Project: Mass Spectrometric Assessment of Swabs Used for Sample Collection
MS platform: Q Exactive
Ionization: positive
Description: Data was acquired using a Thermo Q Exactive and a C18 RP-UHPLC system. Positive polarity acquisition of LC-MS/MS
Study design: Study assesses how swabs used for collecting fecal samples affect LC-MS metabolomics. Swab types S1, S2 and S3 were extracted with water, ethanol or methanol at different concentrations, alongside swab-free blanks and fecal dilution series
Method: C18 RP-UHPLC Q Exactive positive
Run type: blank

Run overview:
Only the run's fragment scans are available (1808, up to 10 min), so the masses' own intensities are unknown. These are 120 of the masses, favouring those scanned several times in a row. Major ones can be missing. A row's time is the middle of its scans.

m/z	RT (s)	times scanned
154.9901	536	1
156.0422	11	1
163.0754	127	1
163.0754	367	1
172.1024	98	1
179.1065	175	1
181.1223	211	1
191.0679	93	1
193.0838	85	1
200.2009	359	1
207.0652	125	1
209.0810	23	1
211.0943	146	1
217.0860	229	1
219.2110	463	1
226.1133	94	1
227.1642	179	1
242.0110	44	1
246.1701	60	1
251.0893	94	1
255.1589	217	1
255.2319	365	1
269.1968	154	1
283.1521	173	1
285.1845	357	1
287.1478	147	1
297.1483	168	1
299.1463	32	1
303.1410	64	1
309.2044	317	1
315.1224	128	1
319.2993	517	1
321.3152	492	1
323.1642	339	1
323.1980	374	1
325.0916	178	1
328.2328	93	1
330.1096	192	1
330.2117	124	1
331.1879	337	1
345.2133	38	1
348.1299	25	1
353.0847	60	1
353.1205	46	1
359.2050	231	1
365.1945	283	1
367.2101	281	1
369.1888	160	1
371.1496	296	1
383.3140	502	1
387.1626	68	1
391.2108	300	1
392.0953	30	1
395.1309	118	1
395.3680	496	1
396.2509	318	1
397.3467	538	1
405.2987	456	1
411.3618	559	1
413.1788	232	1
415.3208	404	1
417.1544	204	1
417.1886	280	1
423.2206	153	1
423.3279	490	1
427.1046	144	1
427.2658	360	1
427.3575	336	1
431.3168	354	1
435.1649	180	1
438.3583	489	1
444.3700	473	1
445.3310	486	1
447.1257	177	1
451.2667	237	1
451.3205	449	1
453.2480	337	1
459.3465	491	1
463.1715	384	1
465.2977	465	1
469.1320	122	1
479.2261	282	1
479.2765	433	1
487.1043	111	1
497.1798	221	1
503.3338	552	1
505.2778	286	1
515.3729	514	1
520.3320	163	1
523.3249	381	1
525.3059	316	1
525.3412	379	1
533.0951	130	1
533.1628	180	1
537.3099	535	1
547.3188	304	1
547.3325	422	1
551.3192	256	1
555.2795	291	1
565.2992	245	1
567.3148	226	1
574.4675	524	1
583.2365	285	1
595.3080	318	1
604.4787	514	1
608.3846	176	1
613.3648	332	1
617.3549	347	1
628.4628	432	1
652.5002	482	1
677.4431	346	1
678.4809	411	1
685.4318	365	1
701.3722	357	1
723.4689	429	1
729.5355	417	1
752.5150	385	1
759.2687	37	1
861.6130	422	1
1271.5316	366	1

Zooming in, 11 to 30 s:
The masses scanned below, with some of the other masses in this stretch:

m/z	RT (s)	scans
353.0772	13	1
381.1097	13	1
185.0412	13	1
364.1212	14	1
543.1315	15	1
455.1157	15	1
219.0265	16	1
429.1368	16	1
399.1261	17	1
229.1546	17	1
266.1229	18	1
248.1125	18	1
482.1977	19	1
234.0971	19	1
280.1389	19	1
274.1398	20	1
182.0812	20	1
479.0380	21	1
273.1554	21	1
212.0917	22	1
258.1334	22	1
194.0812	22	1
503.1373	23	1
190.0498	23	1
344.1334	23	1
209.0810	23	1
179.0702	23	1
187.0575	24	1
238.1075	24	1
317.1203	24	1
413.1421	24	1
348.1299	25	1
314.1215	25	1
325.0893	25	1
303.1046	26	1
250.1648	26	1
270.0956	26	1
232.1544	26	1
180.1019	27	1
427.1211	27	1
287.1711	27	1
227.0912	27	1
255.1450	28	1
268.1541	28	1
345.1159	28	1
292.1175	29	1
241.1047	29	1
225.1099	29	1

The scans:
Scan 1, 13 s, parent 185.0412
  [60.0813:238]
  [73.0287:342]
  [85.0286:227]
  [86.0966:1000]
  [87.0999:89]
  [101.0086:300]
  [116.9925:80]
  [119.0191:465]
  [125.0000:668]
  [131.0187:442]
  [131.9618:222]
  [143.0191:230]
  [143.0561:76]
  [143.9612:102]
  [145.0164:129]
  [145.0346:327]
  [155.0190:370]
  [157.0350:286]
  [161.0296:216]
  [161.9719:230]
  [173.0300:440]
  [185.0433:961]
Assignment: Low-mass fragments fit 85.0286 C4H5O2+, 73.0287 C3H5O2+. Possible markers: 85.0286 (the acylcarnitine marker).

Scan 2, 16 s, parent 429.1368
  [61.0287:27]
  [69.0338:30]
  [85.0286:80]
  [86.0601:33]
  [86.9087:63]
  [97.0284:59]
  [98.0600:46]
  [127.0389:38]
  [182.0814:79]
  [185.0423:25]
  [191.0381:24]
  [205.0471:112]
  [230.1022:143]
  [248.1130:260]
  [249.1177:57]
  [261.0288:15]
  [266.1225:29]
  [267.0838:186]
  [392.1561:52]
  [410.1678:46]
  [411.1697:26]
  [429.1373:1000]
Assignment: The ion is C17H26NaO11+. This scan alone may not settle the call.

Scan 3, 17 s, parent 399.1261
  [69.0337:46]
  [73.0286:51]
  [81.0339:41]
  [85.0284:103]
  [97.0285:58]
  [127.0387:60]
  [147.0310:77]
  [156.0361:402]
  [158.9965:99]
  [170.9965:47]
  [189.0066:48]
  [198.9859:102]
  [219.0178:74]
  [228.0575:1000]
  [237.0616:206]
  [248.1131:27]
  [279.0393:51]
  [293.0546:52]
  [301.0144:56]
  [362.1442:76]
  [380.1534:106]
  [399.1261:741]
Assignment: The ion is C16H24NaO10+. This scan alone may not settle the call. Some main peaks are unassigned, so the spectrum may be mixed.

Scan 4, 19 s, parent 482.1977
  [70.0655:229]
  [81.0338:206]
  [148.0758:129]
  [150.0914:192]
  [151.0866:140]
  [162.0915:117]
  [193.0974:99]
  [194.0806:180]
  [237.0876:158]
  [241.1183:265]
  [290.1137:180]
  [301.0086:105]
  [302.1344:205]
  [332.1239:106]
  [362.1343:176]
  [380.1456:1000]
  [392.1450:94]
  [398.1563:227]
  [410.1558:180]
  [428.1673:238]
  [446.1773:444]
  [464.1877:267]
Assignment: Mass differences fit H2O to 464.1877, 2 H2O to 446.1773, 3 H2O to 428.1673, C6H12O6 to 302.1344. Low-mass fragments fit 151.0866 C8H11N2O+, 150.0914 C9H12NO+, 81.0338 C5H5O+, 70.0655 C4H8N+. Possible markers: 70.0655 (proline immonium).

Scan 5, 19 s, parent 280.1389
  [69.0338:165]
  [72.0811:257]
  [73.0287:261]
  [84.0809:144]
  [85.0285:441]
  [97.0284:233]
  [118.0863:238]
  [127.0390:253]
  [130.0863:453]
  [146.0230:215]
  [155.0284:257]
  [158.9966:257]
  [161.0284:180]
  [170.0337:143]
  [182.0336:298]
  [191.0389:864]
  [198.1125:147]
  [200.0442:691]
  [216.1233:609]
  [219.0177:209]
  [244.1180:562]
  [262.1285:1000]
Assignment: Peaks explained: 262.1285 C11H20NO6+, 216.1233 C10H18NO4+. Ion C11H22NO7+, likely [M+H]+ of C11H21NO7; structure open. Estimated probability 0.73.
Structure candidates for C11H21NO7 [M+H]+, most likely first: CC(C)C(N)C(=O)OCC(=O)C(O)C(O)C(O)CO, p=0.20; CC(C)C(NCC(=O)C(O)C(O)C(O)CO)C(=O)O, p=0.12; N-(1-Deoxy-1-fructosyl)valine, CC(C)C(NCC1(O)OC(CO)C(O)C1O)C(=O)O, p=0.07; N-(1-deoxy-fructopyranos-1-yl)-valine betaine, CC(C)C(NCC1(O)OCC(O)C(O)C1O)C(=O)O, p=0.05; not listed, p=0.56

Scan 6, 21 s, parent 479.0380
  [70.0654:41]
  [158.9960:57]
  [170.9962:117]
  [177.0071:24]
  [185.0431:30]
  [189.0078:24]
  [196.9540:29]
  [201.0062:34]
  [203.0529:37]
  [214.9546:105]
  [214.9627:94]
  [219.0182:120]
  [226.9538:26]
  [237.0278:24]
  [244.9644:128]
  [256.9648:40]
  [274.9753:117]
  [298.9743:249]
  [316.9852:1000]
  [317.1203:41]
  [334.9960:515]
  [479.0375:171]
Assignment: Mass differences fit C6H10O5 to 316.9852, C6H12O6 to 298.9743.

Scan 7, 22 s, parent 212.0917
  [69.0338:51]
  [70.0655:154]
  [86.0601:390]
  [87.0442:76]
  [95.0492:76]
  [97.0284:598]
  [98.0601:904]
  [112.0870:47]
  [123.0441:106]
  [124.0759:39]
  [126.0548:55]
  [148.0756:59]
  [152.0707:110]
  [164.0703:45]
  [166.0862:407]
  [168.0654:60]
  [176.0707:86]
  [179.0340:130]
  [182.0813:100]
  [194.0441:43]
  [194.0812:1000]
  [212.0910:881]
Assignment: The ion is C10H14NO4+. Estimated probability 1.00.

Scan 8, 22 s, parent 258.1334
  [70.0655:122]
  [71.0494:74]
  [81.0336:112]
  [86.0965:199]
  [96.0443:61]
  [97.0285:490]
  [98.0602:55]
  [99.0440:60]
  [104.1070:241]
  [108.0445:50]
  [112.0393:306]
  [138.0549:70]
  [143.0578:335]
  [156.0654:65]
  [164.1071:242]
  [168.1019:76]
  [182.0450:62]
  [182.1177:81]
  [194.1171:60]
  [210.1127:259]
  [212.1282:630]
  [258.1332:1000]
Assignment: The ion is C12H20NO5+. Estimated probability 0.99. Likely class: Carboxylic acids and derivatives.

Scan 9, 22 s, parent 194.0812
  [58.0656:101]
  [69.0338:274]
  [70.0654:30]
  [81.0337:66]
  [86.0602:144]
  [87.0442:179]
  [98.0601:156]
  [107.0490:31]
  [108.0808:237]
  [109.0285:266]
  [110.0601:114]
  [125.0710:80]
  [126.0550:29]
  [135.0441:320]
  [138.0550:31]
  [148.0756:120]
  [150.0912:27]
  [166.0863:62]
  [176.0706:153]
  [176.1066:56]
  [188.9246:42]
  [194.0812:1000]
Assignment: The ion is C10H12NO3+. Estimated probability 1.00.

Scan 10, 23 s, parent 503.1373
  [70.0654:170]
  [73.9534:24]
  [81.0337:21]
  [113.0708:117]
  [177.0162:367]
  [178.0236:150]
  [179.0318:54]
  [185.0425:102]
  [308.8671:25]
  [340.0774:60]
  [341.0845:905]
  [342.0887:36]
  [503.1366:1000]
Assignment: Mass differences fit C6H10O5 to 341.0845. Low-mass fragments fit 113.0708 C5H9N2O+, 70.0654 C4H8N+. Possible markers: 70.0654 (proline immonium).

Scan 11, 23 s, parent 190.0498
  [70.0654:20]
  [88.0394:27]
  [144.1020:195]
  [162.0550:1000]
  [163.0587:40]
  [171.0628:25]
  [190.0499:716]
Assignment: Ion C10H8NO3+, likely [M+H]+ of C10H7NO3; structure open. Estimated probability 1.00. Likely class: Quinolines and derivatives.

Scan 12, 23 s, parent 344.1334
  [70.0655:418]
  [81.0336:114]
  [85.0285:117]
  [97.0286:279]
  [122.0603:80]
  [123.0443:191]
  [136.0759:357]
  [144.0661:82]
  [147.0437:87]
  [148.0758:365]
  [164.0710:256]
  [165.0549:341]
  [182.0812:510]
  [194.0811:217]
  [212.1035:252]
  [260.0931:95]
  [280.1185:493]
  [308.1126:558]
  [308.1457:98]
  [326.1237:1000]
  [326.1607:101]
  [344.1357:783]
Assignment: The ion is C15H22NO8+. Estimated probability 1.00.

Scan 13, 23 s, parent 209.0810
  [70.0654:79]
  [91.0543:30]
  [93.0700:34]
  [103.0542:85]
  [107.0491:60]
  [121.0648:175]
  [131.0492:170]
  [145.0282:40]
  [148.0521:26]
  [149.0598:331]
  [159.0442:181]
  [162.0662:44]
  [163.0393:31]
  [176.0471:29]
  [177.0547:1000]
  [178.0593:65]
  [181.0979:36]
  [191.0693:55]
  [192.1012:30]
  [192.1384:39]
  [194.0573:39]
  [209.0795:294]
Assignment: Assigned ions: 177.0547 C10H9O3+, 149.0598 C9H9O2+. The ion is C11H13O4+. Estimated probability 1.00.

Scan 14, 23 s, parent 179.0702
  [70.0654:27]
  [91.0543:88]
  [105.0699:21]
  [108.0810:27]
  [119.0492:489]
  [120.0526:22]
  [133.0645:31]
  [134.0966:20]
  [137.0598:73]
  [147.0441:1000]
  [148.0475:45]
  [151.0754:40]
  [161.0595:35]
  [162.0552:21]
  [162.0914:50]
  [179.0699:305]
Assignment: [M+H]+ of C10H10O3; best candidate, uncertain: Methyl 4-hydroxycinnamate, COC(=O)C=Cc1ccc(O)cc1. Estimated probability 0.64. Likely class: Cinnamic acids and derivatives.
Structure candidates for C10H10O3 [M+H]+, most likely first: Methyl 4-hydroxycinnamate, COC(=O)C=Cc1ccc(O)cc1, p=0.64; methyl (2E)-3-(3-hydroxyphenyl)acrylate, COC(=O)C=Cc1cccc(O)c1, p=0.04; not listed, p=0.32

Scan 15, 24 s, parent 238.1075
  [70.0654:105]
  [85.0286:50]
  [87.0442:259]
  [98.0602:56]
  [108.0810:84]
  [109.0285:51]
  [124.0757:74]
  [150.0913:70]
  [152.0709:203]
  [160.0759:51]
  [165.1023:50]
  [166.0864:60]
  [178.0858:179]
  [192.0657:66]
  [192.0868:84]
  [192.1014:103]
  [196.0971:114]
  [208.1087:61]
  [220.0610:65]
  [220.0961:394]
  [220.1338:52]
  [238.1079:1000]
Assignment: Peaks explained: 220.0961 C12H14NO3+, 87.0442 C4H7O2+. The ion is C12H16NO4+. Estimated probability 0.99.

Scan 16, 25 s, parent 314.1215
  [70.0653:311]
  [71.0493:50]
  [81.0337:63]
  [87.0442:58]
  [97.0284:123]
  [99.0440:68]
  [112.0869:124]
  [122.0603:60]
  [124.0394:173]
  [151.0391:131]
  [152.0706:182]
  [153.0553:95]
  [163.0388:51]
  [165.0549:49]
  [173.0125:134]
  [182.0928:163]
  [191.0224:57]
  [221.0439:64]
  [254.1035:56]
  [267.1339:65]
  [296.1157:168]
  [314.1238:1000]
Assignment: Low-mass fragments fit 152.0706 C8H10NO2+, 124.0394 C6H6NO2+, 112.0869 C5H10N3+, 97.0284 C5H5O2+, 70.0653 C4H8N+. Possible markers: 70.0653 (proline immonium).

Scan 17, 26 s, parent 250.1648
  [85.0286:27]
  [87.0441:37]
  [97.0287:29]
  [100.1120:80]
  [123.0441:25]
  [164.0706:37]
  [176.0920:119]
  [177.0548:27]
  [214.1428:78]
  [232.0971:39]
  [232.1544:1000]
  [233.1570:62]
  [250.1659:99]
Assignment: Fragment formulas: 232.1544 C11H22NO4+, 176.0920 C7H14NO4+. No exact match. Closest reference: *NC(C=O)C(O)C(O)C(O)CO with * = one 10:1 alkyl chain ([M+H]+ 318.2275), shifted by -68.0626 (-C5H8). So [M+H]+ of C11H23NO5. The formula is firmer than the structure.

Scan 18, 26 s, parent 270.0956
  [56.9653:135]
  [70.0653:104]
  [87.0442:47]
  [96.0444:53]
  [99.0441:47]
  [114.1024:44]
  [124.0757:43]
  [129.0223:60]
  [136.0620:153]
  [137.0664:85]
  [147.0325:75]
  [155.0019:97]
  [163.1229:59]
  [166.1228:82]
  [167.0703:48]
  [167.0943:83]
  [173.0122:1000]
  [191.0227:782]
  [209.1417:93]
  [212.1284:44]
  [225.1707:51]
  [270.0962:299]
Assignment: Low-mass fragments fit 166.1228 C10H16NO+, 136.0620 C5H6N5+, 96.0444 C5H6NO+, 70.0653 C4H8N+. Possible markers: 136.0620 (protonated adenine).

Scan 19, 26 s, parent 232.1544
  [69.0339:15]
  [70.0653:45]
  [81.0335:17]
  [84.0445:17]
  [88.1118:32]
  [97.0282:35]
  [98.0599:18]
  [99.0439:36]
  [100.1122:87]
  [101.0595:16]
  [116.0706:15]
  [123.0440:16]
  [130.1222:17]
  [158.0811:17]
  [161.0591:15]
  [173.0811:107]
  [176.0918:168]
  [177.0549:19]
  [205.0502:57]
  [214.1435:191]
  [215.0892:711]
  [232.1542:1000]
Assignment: Appears at about the same time as scan 17, and the two masses fit one molecule, C11H23NO5, as [M+H]+ there and [M+H-H2O]+ here. So this ion is probably C11H22NO4+.

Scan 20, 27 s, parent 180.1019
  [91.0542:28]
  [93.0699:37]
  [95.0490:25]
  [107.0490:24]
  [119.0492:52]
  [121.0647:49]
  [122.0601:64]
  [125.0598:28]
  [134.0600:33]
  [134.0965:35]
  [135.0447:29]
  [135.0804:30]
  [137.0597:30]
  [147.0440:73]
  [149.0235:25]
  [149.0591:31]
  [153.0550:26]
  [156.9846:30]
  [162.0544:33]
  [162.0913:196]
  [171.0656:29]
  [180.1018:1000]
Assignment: The ion is C10H14NO2+. Estimated probability 0.99.

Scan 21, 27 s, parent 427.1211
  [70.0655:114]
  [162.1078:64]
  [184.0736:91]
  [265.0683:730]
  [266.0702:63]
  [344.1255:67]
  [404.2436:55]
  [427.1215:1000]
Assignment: Mass differences fit C6H10O5 to 265.0683. Low-mass fragments fit 70.0655 C4H8N+. Possible markers: 70.0655 (proline immonium).

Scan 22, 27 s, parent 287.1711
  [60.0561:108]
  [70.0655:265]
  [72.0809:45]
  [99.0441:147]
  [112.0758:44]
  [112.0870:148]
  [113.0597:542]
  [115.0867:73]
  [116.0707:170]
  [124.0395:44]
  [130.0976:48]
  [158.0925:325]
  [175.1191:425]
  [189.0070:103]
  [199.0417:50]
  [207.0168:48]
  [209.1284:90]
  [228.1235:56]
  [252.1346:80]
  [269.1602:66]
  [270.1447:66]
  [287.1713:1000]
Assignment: Fragments: 175.1191 C6H15N4O2+, 113.0597 C6H9O2+. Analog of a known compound (CCC=CC(=O)NC(CCCNC(=N)N)C(=O)O); mass difference +30.0106, +CH2O. So [M+H]+ of C12H22N4O4. The formula is firmer than the structure.

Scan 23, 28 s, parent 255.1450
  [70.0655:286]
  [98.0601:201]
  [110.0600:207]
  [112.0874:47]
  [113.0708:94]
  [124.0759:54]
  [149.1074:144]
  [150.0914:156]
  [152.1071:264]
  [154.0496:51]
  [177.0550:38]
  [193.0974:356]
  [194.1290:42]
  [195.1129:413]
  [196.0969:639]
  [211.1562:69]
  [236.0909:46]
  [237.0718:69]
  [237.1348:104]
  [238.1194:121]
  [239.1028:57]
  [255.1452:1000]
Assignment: Ion C11H19N4O3+, likely [M+H]+ of C11H18N4O3; structure open. Estimated probability 0.79. Likely class: Carboxylic acids and derivatives.

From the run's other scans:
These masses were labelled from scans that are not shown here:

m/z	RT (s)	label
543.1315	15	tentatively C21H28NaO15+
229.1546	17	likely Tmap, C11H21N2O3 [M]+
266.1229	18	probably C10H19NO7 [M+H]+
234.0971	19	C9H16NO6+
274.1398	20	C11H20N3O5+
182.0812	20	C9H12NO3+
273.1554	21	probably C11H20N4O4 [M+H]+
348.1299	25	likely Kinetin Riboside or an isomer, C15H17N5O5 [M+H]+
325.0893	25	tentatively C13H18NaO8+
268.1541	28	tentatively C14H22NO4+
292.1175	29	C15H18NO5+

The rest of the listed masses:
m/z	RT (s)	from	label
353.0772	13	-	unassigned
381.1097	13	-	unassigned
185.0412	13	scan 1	unassigned
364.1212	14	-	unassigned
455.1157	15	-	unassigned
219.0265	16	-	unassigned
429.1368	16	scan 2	probably C17H26NaO11+
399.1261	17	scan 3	probably C16H24NaO10+ (the spectrum may be mixed)
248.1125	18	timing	probably [M+H-H2O]+ of the molecule that gives 266.1229 (C10H19NO7)
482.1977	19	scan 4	unassigned
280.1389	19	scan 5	probably C11H21NO7 [M+H]+
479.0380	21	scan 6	unassigned
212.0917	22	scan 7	C10H14NO4+
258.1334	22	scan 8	C12H20NO5+
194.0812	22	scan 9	C10H12NO3+
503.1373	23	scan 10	unassigned
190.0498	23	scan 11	probably C10H7NO3 [M+H]+
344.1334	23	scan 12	C15H22NO8+
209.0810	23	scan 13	C11H13O4+
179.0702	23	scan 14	tentatively Methyl 4-hydroxycinnamate, C10H10O3 [M+H]+
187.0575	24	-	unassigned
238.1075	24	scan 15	C12H16NO4+
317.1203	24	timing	probably [M+2Na-H]+ of the molecule that gives 273.1554 (C11H20N4O4)
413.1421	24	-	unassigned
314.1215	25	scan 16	unassigned
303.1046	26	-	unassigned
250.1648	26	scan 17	probably C11H23NO5 [M+H]+
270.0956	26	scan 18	unassigned
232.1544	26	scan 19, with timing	probably [M+H-H2O]+ of the molecule that gives 250.1648 (C11H23NO5)
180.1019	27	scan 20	C10H14NO2+
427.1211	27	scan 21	unassigned
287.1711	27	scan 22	probably C12H22N4O4 [M+H]+
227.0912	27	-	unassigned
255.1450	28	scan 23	probably C11H18N4O3 [M+H]+
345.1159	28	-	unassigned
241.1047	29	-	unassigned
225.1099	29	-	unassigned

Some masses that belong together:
- At 18 s, 2 masses probably come from one molecule, C10H19NO7: 266.1229 [M+H]+ and 248.1125 [M+H-H2O]+.
- At 21 s, 2 masses probably come from one molecule, C11H20N4O4: 273.1554 [M+H]+ and 317.1203 [M+2Na-H]+.
- At 26 s, 2 masses probably come from one molecule, C11H23NO5: 250.1648 [M+H]+ and 232.1544 [M+H-H2O]+.